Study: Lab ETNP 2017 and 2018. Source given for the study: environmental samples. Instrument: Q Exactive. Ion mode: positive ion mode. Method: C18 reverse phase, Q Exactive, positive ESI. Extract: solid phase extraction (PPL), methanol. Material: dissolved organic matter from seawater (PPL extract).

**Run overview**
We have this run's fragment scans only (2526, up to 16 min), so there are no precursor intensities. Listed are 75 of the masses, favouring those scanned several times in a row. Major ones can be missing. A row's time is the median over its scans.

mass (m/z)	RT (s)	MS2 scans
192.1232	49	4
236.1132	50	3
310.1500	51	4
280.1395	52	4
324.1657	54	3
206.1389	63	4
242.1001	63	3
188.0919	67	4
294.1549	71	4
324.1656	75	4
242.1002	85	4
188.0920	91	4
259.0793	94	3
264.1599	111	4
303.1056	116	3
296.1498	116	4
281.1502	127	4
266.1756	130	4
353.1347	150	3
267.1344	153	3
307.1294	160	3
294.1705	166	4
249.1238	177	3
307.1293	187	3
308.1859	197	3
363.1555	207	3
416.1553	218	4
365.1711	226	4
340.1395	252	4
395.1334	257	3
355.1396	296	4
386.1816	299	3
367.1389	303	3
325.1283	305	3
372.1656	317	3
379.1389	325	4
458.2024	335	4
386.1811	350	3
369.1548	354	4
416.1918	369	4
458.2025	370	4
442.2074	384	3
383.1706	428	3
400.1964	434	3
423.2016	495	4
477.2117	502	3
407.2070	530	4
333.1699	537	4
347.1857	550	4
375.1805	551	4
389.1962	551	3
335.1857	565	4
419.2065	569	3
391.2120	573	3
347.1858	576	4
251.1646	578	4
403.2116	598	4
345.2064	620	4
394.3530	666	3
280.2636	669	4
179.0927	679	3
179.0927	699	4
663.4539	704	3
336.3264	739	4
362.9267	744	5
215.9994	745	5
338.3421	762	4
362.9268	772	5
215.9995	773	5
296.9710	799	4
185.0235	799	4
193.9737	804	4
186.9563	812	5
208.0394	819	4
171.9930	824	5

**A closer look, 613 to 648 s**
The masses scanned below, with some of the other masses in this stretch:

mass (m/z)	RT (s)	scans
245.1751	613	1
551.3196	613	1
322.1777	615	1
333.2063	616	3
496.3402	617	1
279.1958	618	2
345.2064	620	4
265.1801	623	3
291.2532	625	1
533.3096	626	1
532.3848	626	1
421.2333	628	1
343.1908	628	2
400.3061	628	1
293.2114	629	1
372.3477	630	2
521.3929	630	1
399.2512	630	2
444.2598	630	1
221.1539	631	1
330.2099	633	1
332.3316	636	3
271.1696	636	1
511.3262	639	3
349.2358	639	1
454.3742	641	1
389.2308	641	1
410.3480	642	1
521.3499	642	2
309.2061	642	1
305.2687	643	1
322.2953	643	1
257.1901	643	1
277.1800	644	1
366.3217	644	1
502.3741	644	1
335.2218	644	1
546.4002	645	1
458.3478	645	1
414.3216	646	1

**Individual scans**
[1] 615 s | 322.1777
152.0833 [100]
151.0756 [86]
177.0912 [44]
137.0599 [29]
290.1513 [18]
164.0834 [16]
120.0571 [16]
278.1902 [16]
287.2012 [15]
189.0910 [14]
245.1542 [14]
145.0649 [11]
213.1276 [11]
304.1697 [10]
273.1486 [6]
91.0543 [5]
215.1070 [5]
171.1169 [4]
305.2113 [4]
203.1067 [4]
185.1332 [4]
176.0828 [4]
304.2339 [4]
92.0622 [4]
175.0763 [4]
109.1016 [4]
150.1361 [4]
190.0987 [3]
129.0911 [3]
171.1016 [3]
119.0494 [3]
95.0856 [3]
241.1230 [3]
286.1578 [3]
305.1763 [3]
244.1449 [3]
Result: Neutral losses: CH4O to 290.1513. Formula candidates: C14H29NO5P+ 0.08.

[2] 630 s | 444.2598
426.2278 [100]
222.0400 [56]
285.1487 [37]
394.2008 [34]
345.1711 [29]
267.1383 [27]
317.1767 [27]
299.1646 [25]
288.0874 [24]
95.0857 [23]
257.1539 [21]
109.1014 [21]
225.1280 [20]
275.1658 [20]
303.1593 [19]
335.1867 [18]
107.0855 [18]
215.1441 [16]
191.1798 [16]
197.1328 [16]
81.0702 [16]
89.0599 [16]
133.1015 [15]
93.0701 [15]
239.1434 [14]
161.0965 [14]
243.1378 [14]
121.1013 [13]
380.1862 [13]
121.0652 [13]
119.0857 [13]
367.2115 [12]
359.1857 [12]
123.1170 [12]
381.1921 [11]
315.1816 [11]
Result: Ion formula C22H38NO8+; adduct and structure open.
Assigned peaks: m/z 381.1921 C20H29O7+; m/z 367.2115 C20H31O6+; m/z 359.1857 C21H27O5+; m/z 345.1711 C20H25O5+; m/z 335.1867 C19H27O5+; m/z 315.1816 C16H27O6+; m/z 299.1646 C19H23O3+; m/z 243.1378 C16H19O2+; m/z 239.1434 C17H19O+; m/z 225.1280 C16H17O+; m/z 222.0400 C10H8NO5+; m/z 215.1441 C15H19O+; m/z 197.1328 C15H17+; m/z 191.1798 C14H23+; m/z 161.0965 C11H13O+; m/z 133.1015 C10H13+; m/z 123.1170 C9H15+; m/z 121.1013 C9H13+; m/z 121.0652 C8H9O+; m/z 119.0857 C9H11+; m/z 109.1014 C8H13+; m/z 107.0855 C8H11+; m/z 95.0857 C7H11+; m/z 93.0701 C7H9+; m/z 89.0599 C4H9O2+; m/z 81.0702 C6H9+

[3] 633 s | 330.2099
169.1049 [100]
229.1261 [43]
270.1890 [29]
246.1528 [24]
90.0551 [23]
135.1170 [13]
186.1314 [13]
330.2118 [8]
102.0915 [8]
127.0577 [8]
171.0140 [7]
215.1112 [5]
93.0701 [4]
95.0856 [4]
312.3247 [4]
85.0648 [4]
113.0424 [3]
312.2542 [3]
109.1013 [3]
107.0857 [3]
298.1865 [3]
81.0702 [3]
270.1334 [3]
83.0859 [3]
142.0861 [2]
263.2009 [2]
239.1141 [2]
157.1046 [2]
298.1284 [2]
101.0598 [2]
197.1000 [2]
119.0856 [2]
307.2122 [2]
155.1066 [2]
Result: Ion C17H32NO3S+, likely [M+H]+ of C17H31NO3S; structure open.
Assigned peaks: m/z 330.2118 C17H32NO3S+ precursor; m/z 270.1890 C15H28NOS+; m/z 246.1528 C12H24NO2S+; m/z 229.1261 C12H21O2S+; m/z 215.1112 C11H19O2S+; m/z 186.1314 C10H20NS+; m/z 169.1049 C10H17S+; m/z 135.1170 C10H15+; m/z 127.0577 C7H11S+; m/z 102.0915 C5H12NO+; m/z 95.0856 C7H11+; m/z 93.0701 C7H9+; m/z 90.0551 C3H8NO2+

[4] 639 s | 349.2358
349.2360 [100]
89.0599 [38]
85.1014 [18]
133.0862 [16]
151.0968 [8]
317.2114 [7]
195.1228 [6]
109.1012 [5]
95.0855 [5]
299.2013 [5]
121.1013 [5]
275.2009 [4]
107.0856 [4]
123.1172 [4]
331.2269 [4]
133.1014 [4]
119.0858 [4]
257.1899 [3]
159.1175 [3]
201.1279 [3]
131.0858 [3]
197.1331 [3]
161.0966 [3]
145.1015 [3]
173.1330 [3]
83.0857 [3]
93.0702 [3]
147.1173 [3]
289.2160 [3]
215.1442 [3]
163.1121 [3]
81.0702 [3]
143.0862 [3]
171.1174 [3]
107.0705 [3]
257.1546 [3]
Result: Ion C19H34NaO4+, likely [M+Na]+ of C19H34O4; structure open. This ion alone may not settle the call.
Assigned peaks: m/z 349.2360 C19H34NaO4+ precursor; m/z 289.2160 C19H29O2+; m/z 275.2009 C18H27O2+; m/z 257.1899 C18H25O+; m/z 173.1330 C13H17+; m/z 171.1174 C13H15+; m/z 163.1121 C11H15O+; m/z 161.0966 C11H13O+; m/z 159.1175 C12H15+; m/z 151.0968 C6H15O4+; m/z 147.1173 C11H15+; m/z 145.1015 C11H13+; m/z 143.0862 C11H11+; m/z 133.1014 C10H13+; m/z 131.0858 C10H11+; m/z 123.1172 C9H15+; m/z 121.1013 C9H13+; m/z 119.0858 C9H11+; m/z 109.1012 C8H13+; m/z 107.0856 C8H11+; m/z 107.0705 C4H11O3+; m/z 95.0855 C7H11+; m/z 93.0702 C7H9+; m/z 85.1014 C6H13+; m/z 83.0857 C6H11+; m/z 81.0702 C6H9+

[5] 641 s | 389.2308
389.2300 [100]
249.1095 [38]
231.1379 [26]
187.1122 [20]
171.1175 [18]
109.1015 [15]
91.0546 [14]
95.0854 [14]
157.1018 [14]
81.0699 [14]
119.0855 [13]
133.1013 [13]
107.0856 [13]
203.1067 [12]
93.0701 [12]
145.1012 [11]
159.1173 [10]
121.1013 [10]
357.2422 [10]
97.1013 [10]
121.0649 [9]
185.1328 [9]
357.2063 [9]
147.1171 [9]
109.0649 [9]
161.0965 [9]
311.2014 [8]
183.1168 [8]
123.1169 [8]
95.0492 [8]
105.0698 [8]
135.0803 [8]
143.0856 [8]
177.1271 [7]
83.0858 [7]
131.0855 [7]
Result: Fragments with one fitting formula: 171.1175 C13H15+, 159.1173 C12H15+, 157.1018 C12H13+, 147.1171 C11H15+, 145.1012 C11H13+, 143.0856 C11H11+, 135.0803 C9H11O+, 133.1013 C10H13+, 131.0855 C10H11+, 123.1169 C9H15+, 121.1013 C9H13+, 121.0649 C8H9O+, 119.0855 C9H11+, 109.1015 C8H13+, 109.0649 C7H9O+, 107.0856 C8H11+, 105.0698 C8H9+, 97.1013 C7H13+, 95.0854 C7H11+, 95.0492 C6H7O+, 93.0701 C7H9+, 91.0546 C7H7+, 83.0858 C6H11+, 81.0699 C6H9+. Possible markers: 91.0546 (benzyl or tropylium).

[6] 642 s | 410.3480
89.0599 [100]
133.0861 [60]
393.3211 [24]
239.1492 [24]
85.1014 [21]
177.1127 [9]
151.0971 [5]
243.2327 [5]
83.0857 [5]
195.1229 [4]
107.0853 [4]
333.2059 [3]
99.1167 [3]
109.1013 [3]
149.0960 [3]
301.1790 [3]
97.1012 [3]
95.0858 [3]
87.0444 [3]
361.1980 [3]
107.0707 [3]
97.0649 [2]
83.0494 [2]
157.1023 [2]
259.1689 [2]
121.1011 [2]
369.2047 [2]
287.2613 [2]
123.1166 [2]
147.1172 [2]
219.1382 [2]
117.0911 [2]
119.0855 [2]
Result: Tentatively 2-[2-[2-[2-(2-undecoxyethoxy)ethoxy]ethoxy]ethoxy]ethanol, CCCCCCCCCCCOCCOCCOCCOCCOCCO or a related isomer (C21H44O6, [M+NH4]+).
Assigned peaks: m/z 393.3211 C21H45O6+; m/z 239.1492 C10H23O6+; m/z 195.1229 C8H19O5+; m/z 151.0971 C6H15O4+; m/z 85.1014 C6H13+; m/z 83.0857 C6H11+

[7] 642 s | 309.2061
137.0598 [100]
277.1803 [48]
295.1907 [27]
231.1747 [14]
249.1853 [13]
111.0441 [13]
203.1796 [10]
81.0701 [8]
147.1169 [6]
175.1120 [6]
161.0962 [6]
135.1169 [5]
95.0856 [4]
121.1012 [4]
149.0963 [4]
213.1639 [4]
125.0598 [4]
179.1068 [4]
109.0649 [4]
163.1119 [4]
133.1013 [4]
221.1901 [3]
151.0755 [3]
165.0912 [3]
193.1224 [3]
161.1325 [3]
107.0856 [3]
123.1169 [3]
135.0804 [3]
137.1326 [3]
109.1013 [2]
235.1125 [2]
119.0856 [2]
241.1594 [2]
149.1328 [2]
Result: Ion C18H29O4+, likely [M+H]+ of C18H28O4; structure open.
Assigned peaks: m/z 295.1907 C17H27O4+; m/z 277.1803 C17H25O3+; m/z 249.1853 C16H25O2+; m/z 231.1747 C16H23O+; m/z 213.1639 C16H21+; m/z 203.1796 C15H23+; m/z 175.1120 C12H15O+; m/z 161.0962 C11H13O+; m/z 149.0963 C10H13O+; m/z 147.1169 C11H15+; m/z 137.0598 C8H9O2+; m/z 135.1169 C10H15+; m/z 121.1012 C9H13+; m/z 111.0441 C6H7O2+; m/z 95.0856 C7H11+; m/z 81.0701 C6H9+

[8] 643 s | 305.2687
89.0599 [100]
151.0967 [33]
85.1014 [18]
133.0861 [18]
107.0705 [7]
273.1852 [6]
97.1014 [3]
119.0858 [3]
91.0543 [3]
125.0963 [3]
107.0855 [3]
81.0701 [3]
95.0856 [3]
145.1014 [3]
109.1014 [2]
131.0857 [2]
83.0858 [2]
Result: Tentatively 2-[2-(2-undecoxyethoxy)ethoxy]ethanol, CCCCCCCCCCCOCCOCCOCCO or a related isomer (C17H36O4, [M+H]+).
Assigned peaks: m/z 151.0967 C6H15O4+; m/z 107.0705 C4H11O3+; m/z 85.1014 C6H13+

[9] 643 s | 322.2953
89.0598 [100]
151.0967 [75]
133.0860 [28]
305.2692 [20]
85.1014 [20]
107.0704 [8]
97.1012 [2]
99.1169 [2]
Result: Elutes with scan 8, and together they fit one molecule, C17H36O4, as [M+H]+ there and [M+NH4]+ here. Tentatively 2-[2-(2-undecoxyethoxy)ethoxy]ethanol, CCCCCCCCCCCOCCOCCOCCO or a related isomer (C17H36O4, [M+NH4]+).
Assigned peaks: m/z 305.2692 C17H37O4+; m/z 151.0967 C6H15O4+; m/z 107.0704 C4H11O3+; m/z 85.1014 C6H13+

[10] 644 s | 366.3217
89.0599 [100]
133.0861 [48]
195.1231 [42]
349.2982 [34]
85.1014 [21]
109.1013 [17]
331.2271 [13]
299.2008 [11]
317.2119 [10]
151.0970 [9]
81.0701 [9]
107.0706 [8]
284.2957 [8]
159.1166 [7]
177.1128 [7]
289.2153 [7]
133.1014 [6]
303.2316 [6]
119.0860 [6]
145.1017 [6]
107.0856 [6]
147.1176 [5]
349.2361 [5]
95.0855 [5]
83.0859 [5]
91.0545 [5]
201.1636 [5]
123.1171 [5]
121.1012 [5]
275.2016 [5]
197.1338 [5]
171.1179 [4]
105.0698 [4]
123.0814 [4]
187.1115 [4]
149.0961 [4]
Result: Tentatively 2-[2-[2-(2-undecoxyethoxy)ethoxy]ethoxy]ethanol, CCCCCCCCCCCOCCOCCOCCOCCO or a related isomer (C19H40O5, [M+NH4]+).
Structure candidates for C19H40O5 [M+NH4]+, most likely first: 0.26 2-[2-[2-(2-undecoxyethoxy)ethoxy]ethoxy]ethanol, CCCCCCCCCCCOCCOCCOCCOCCO; 0.74 not listed
Assigned peaks: m/z 284.2957 C18H38NO+; m/z 201.1636 C15H21+; m/z 195.1231 C8H19O5+; m/z 159.1166 C12H15+; m/z 151.0970 C6H15O4+; m/z 149.0961 C10H13O+; m/z 147.1176 C11H15+; m/z 145.1017 C11H13+; m/z 133.1014 C10H13+; m/z 123.1171 C9H15+; m/z 123.0814 C8H11O+; m/z 121.1012 C9H13+; m/z 119.0860 C9H11+; m/z 109.1013 C8H13+; m/z 107.0856 C8H11+; m/z 107.0706 C4H11O3+; m/z 105.0698 C8H9+; m/z 95.0855 C7H11+; m/z 91.0545 C7H7+; m/z 85.1014 C6H13+; m/z 83.0859 C6H11+; m/z 81.0701 C6H9+

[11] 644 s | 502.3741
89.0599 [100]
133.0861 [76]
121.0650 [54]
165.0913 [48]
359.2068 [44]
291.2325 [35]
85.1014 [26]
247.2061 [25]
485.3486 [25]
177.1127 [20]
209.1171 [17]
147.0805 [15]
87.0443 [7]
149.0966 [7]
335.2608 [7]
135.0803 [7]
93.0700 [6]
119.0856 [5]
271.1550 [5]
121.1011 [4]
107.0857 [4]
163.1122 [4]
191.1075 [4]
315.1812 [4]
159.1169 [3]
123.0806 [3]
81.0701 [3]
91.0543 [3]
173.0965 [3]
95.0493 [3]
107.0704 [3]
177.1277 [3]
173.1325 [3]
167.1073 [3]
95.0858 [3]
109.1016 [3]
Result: Ion C27H52NO7+, likely [M+NH4]+ of C27H48O7; structure open. Class: Benzene and substituted derivatives.
Structure candidates for C27H48O7 [M+NH4]+, most likely first: 0.21 CCCCCCC(C)(C)c1ccc(OCCOCCOCCOCCOCCOCCO)cc1; 0.14 CCCCCCCCCc1ccc(OCCOCCOCCOCCOCCOCCO)cc1; 0.65 not listed
Assigned peaks: m/z 485.3486 C27H49O7+; m/z 359.2068 C18H31O7+; m/z 271.1550 C14H23O5+; m/z 247.2061 C17H27O+; m/z 209.1171 C12H17O3+; m/z 165.0913 C10H13O2+; m/z 163.1122 C11H15O+; m/z 149.0966 C10H13O+; m/z 147.0805 C10H11O+; m/z 135.0803 C9H11O+; m/z 121.1011 C9H13+; m/z 121.0650 C8H9O+; m/z 119.0856 C9H11+; m/z 107.0857 C8H11+; m/z 93.0700 C7H9+; m/z 87.0443 C4H7O2+; m/z 85.1014 C6H13+

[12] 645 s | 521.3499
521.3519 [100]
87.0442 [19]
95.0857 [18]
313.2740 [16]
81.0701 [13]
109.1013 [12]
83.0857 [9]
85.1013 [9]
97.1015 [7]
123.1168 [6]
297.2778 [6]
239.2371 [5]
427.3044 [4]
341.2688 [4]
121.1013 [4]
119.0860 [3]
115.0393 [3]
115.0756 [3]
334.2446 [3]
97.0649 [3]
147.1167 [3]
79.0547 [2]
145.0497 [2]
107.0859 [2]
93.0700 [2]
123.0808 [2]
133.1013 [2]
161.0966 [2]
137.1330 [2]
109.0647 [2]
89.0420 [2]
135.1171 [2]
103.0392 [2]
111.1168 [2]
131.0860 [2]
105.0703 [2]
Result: Fragments with one fitting formula: 147.1167 C11H15+, 145.0497 C6H9O4+, 137.1330 C10H17+, 135.1171 C10H15+, 133.1013 C10H13+, 131.0860 C10H11+, 123.1168 C9H15+, 123.0808 C8H11O+, 121.1013 C9H13+, 119.0860 C9H11+, 115.0756 C6H11O2+, 115.0393 C5H7O3+, 111.1168 C8H15+, 109.1013 C8H13+, 109.0647 C7H9O+, 107.0859 C8H11+, 105.0703 C8H9+, 103.0392 C4H7O3+, 97.1015 C7H13+, 97.0649 C6H9O+, 95.0857 C7H11+, 93.0700 C7H9+, 87.0442 C4H7O2+, 85.1013 C6H13+, 83.0857 C6H11+, 81.0701 C6H9+, 79.0547 C6H7+. Formula candidates: C31H45N4O3+ 0.08.

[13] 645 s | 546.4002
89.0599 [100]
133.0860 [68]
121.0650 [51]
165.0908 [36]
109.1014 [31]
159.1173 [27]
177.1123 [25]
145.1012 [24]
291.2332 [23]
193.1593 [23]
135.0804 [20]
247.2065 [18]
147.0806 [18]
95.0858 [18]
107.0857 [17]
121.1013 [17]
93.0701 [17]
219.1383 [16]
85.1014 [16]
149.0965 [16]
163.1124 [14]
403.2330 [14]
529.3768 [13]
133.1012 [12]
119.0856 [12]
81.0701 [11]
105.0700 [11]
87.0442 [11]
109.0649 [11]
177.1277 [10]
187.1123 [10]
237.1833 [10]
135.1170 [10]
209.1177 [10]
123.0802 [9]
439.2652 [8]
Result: Tentatively CCCCCCCCCc1ccc(OCCOCCOCCOCCOCCOCCOCCO)cc1 or a related isomer (C29H52O8, [M+NH4]+).
Structure candidates for C29H52O8 [M+NH4]+, most likely first: 0.20 CCCCCCCCCc1ccc(OCCOCCOCCOCCOCCOCCOCCO)cc1; 0.11 CCCCCCC(C)(C)c1ccc(OCCOCCOCCOCCOCCOCCOCCO)cc1; 0.05 CCCCCCCCCc1ccccc1OCCOCCOCCOCCOCCOCCOCCO; 0.04 CCC(C)CCC(CC)c1ccc(OCCOCCOCCOCCOCCOCCOCCO)cc1; 0.60 not listed
Assigned peaks: m/z 403.2330 C20H35O8+; m/z 291.2332 C19H31O2+; m/z 247.2065 C17H27O+; m/z 219.1383 C14H19O2+; m/z 209.1177 C12H17O3+; m/z 193.1593 C13H21O+; m/z 187.1123 C13H15O+; m/z 177.1277 C12H17O+; m/z 165.0908 C10H13O2+; m/z 163.1124 C11H15O+; m/z 159.1173 C12H15+; m/z 149.0965 C10H13O+; m/z 147.0806 C10H11O+; m/z 145.1012 C11H13+; m/z 135.1170 C10H15+; m/z 135.0804 C9H11O+; m/z 133.1012 C10H13+; m/z 123.0802 C8H11O+; m/z 121.1013 C9H13+; m/z 121.0650 C8H9O+; m/z 119.0856 C9H11+; m/z 109.1014 C8H13+; m/z 109.0649 C7H9O+; m/z 107.0857 C8H11+; m/z 105.0700 C8H9+; m/z 95.0858 C7H11+; m/z 93.0701 C7H9+; m/z 87.0442 C4H7O2+; m/z 85.1014 C6H13+; m/z 81.0701 C6H9+

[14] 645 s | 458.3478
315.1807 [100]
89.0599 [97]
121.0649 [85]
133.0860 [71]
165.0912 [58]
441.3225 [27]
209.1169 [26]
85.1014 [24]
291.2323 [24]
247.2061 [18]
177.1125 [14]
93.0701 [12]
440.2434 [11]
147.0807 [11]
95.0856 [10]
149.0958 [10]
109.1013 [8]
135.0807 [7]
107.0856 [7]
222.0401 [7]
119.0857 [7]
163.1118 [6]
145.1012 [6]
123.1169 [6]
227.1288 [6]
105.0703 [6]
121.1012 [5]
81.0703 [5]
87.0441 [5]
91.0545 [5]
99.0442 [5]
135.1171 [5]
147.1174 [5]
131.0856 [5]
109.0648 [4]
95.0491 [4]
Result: Ion C25H48NO6+, likely [M+NH4]+ of C25H44O6; structure open.
Structure candidates for C25H44O6 [M+NH4]+, most likely first: 0.28 CCCCCCC(C)(C)c1ccc(OCCOCCOCCOCCOCCO)cc1; 0.14 CCCCCCCCCc1ccc(OCCOCCOCCOCCOCCO)cc1; 0.58 not listed
Assigned peaks: m/z 441.3225 C25H45O6+; m/z 315.1807 C16H27O6+; m/z 247.2061 C17H27O+; m/z 227.1288 C12H19O4+; m/z 209.1169 C12H17O3+; m/z 165.0912 C10H13O2+; m/z 163.1118 C11H15O+; m/z 149.0958 C10H13O+; m/z 147.1174 C11H15+; m/z 147.0807 C10H11O+; m/z 145.1012 C11H13+; m/z 135.1171 C10H15+; m/z 135.0807 C9H11O+; m/z 131.0856 C10H11+; m/z 123.1169 C9H15+; m/z 121.1012 C9H13+; m/z 121.0649 C8H9O+; m/z 119.0857 C9H11+; m/z 109.1013 C8H13+; m/z 109.0648 C7H9O+; m/z 107.0856 C8H11+; m/z 105.0703 C8H9+; m/z 99.0442 C5H7O2+; m/z 95.0856 C7H11+; m/z 95.0491 C6H7O+; m/z 93.0701 C7H9+; m/z 91.0545 C7H7+; m/z 87.0441 C4H7O2+; m/z 85.1014 C6H13+; m/z 81.0703 C6H9+

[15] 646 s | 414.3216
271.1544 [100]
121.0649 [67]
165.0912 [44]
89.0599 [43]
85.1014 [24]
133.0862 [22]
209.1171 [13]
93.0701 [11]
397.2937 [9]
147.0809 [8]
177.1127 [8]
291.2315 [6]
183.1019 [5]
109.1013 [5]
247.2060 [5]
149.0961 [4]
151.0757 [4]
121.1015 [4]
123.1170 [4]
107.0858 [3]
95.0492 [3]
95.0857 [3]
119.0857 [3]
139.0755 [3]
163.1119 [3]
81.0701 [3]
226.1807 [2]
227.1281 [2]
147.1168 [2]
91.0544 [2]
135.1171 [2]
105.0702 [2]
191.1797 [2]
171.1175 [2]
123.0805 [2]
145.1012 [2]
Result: Ion C23H44NO5+, likely [M+NH4]+ of C23H40O5; structure open.
Assigned peaks: m/z 271.1544 C14H23O5+; m/z 209.1171 C12H17O3+; m/z 183.1019 C10H15O3+; m/z 165.0912 C10H13O2+; m/z 151.0757 C9H11O2+; m/z 149.0961 C10H13O+; m/z 147.0809 C10H11O+; m/z 121.0649 C8H9O+; m/z 109.1013 C8H13+; m/z 93.0701 C7H9+; m/z 85.1014 C6H13+

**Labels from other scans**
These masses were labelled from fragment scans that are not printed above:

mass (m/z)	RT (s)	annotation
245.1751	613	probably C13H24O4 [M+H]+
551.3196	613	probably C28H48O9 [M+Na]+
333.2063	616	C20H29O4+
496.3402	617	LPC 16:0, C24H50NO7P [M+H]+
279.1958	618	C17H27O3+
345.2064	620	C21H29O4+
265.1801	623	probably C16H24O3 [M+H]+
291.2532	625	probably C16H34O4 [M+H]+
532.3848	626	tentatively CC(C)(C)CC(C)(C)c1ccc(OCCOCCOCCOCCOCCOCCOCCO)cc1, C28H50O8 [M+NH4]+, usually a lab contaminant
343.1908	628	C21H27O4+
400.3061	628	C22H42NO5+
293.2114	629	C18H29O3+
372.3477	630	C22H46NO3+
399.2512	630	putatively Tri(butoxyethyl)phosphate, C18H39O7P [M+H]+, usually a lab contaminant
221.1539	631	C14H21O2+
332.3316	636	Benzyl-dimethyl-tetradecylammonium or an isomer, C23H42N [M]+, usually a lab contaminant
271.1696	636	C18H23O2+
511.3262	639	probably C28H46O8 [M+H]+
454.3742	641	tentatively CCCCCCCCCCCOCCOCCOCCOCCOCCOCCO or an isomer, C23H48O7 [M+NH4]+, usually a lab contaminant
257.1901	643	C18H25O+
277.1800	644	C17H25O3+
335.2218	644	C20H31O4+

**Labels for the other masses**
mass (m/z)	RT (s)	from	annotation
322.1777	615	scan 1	unknown
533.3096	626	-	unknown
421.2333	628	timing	probably [M+Na]+ of the molecule that gives 399.2512 (putatively Tri(butoxyethyl)phosphate), usually a lab contaminant
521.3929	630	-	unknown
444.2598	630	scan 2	C22H38NO8+
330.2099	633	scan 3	probably C17H31NO3S [M+H]+
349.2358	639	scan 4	probably C19H34O4 [M+Na]+
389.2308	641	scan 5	unknown
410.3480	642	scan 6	tentatively 2-[2-[2-[2-(2-undecoxyethoxy)ethoxy]ethoxy]ethoxy]ethanol or an isomer, C21H44O6 [M+NH4]+, usually a lab contaminant
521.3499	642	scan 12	unknown
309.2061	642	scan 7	probably C18H28O4 [M+H]+
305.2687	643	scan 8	tentatively 2-[2-(2-undecoxyethoxy)ethoxy]ethanol or an isomer, C17H36O4 [M+H]+, usually a lab contaminant
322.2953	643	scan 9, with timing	probably [M+NH4]+ of the molecule that gives 305.2687 (tentatively 2-[2-(2-undecoxyethoxy)ethoxy]ethanol or an isomer), usually a lab contaminant
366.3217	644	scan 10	tentatively 2-[2-[2-(2-undecoxyethoxy)ethoxy]ethoxy]ethanol or an isomer, C19H40O5 [M+NH4]+, usually a lab contaminant
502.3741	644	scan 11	probably C27H48O7 [M+NH4]+, in a PEG-type series, so probably a contaminant
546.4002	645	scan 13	tentatively CCCCCCCCCc1ccc(OCCOCCOCCOCCOCCOCCOCCO)cc1 or an isomer, C29H52O8 [M+NH4]+, usually a lab contaminant
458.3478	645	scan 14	probably C25H44O6 [M+NH4]+, in a PEG-type series, so probably a contaminant
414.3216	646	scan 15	probably C23H40O5 [M+NH4]+, in a PEG-type series, so probably a contaminant

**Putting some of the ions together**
- At 630 s, 2 masses probably come from one molecule, putatively Tri(butoxyethyl)phosphate (C18H39O7P), usually a lab contaminant: 399.2512 [M+H]+ and 421.2333 [M+Na]+.
- At 643 s, 2 masses probably come from one molecule, tentatively 2-[2-(2-undecoxyethoxy)ethoxy]ethanol or an isomer (C17H36O4), usually a lab contaminant: 305.2687 [M+H]+ and 322.2953 [M+NH4]+.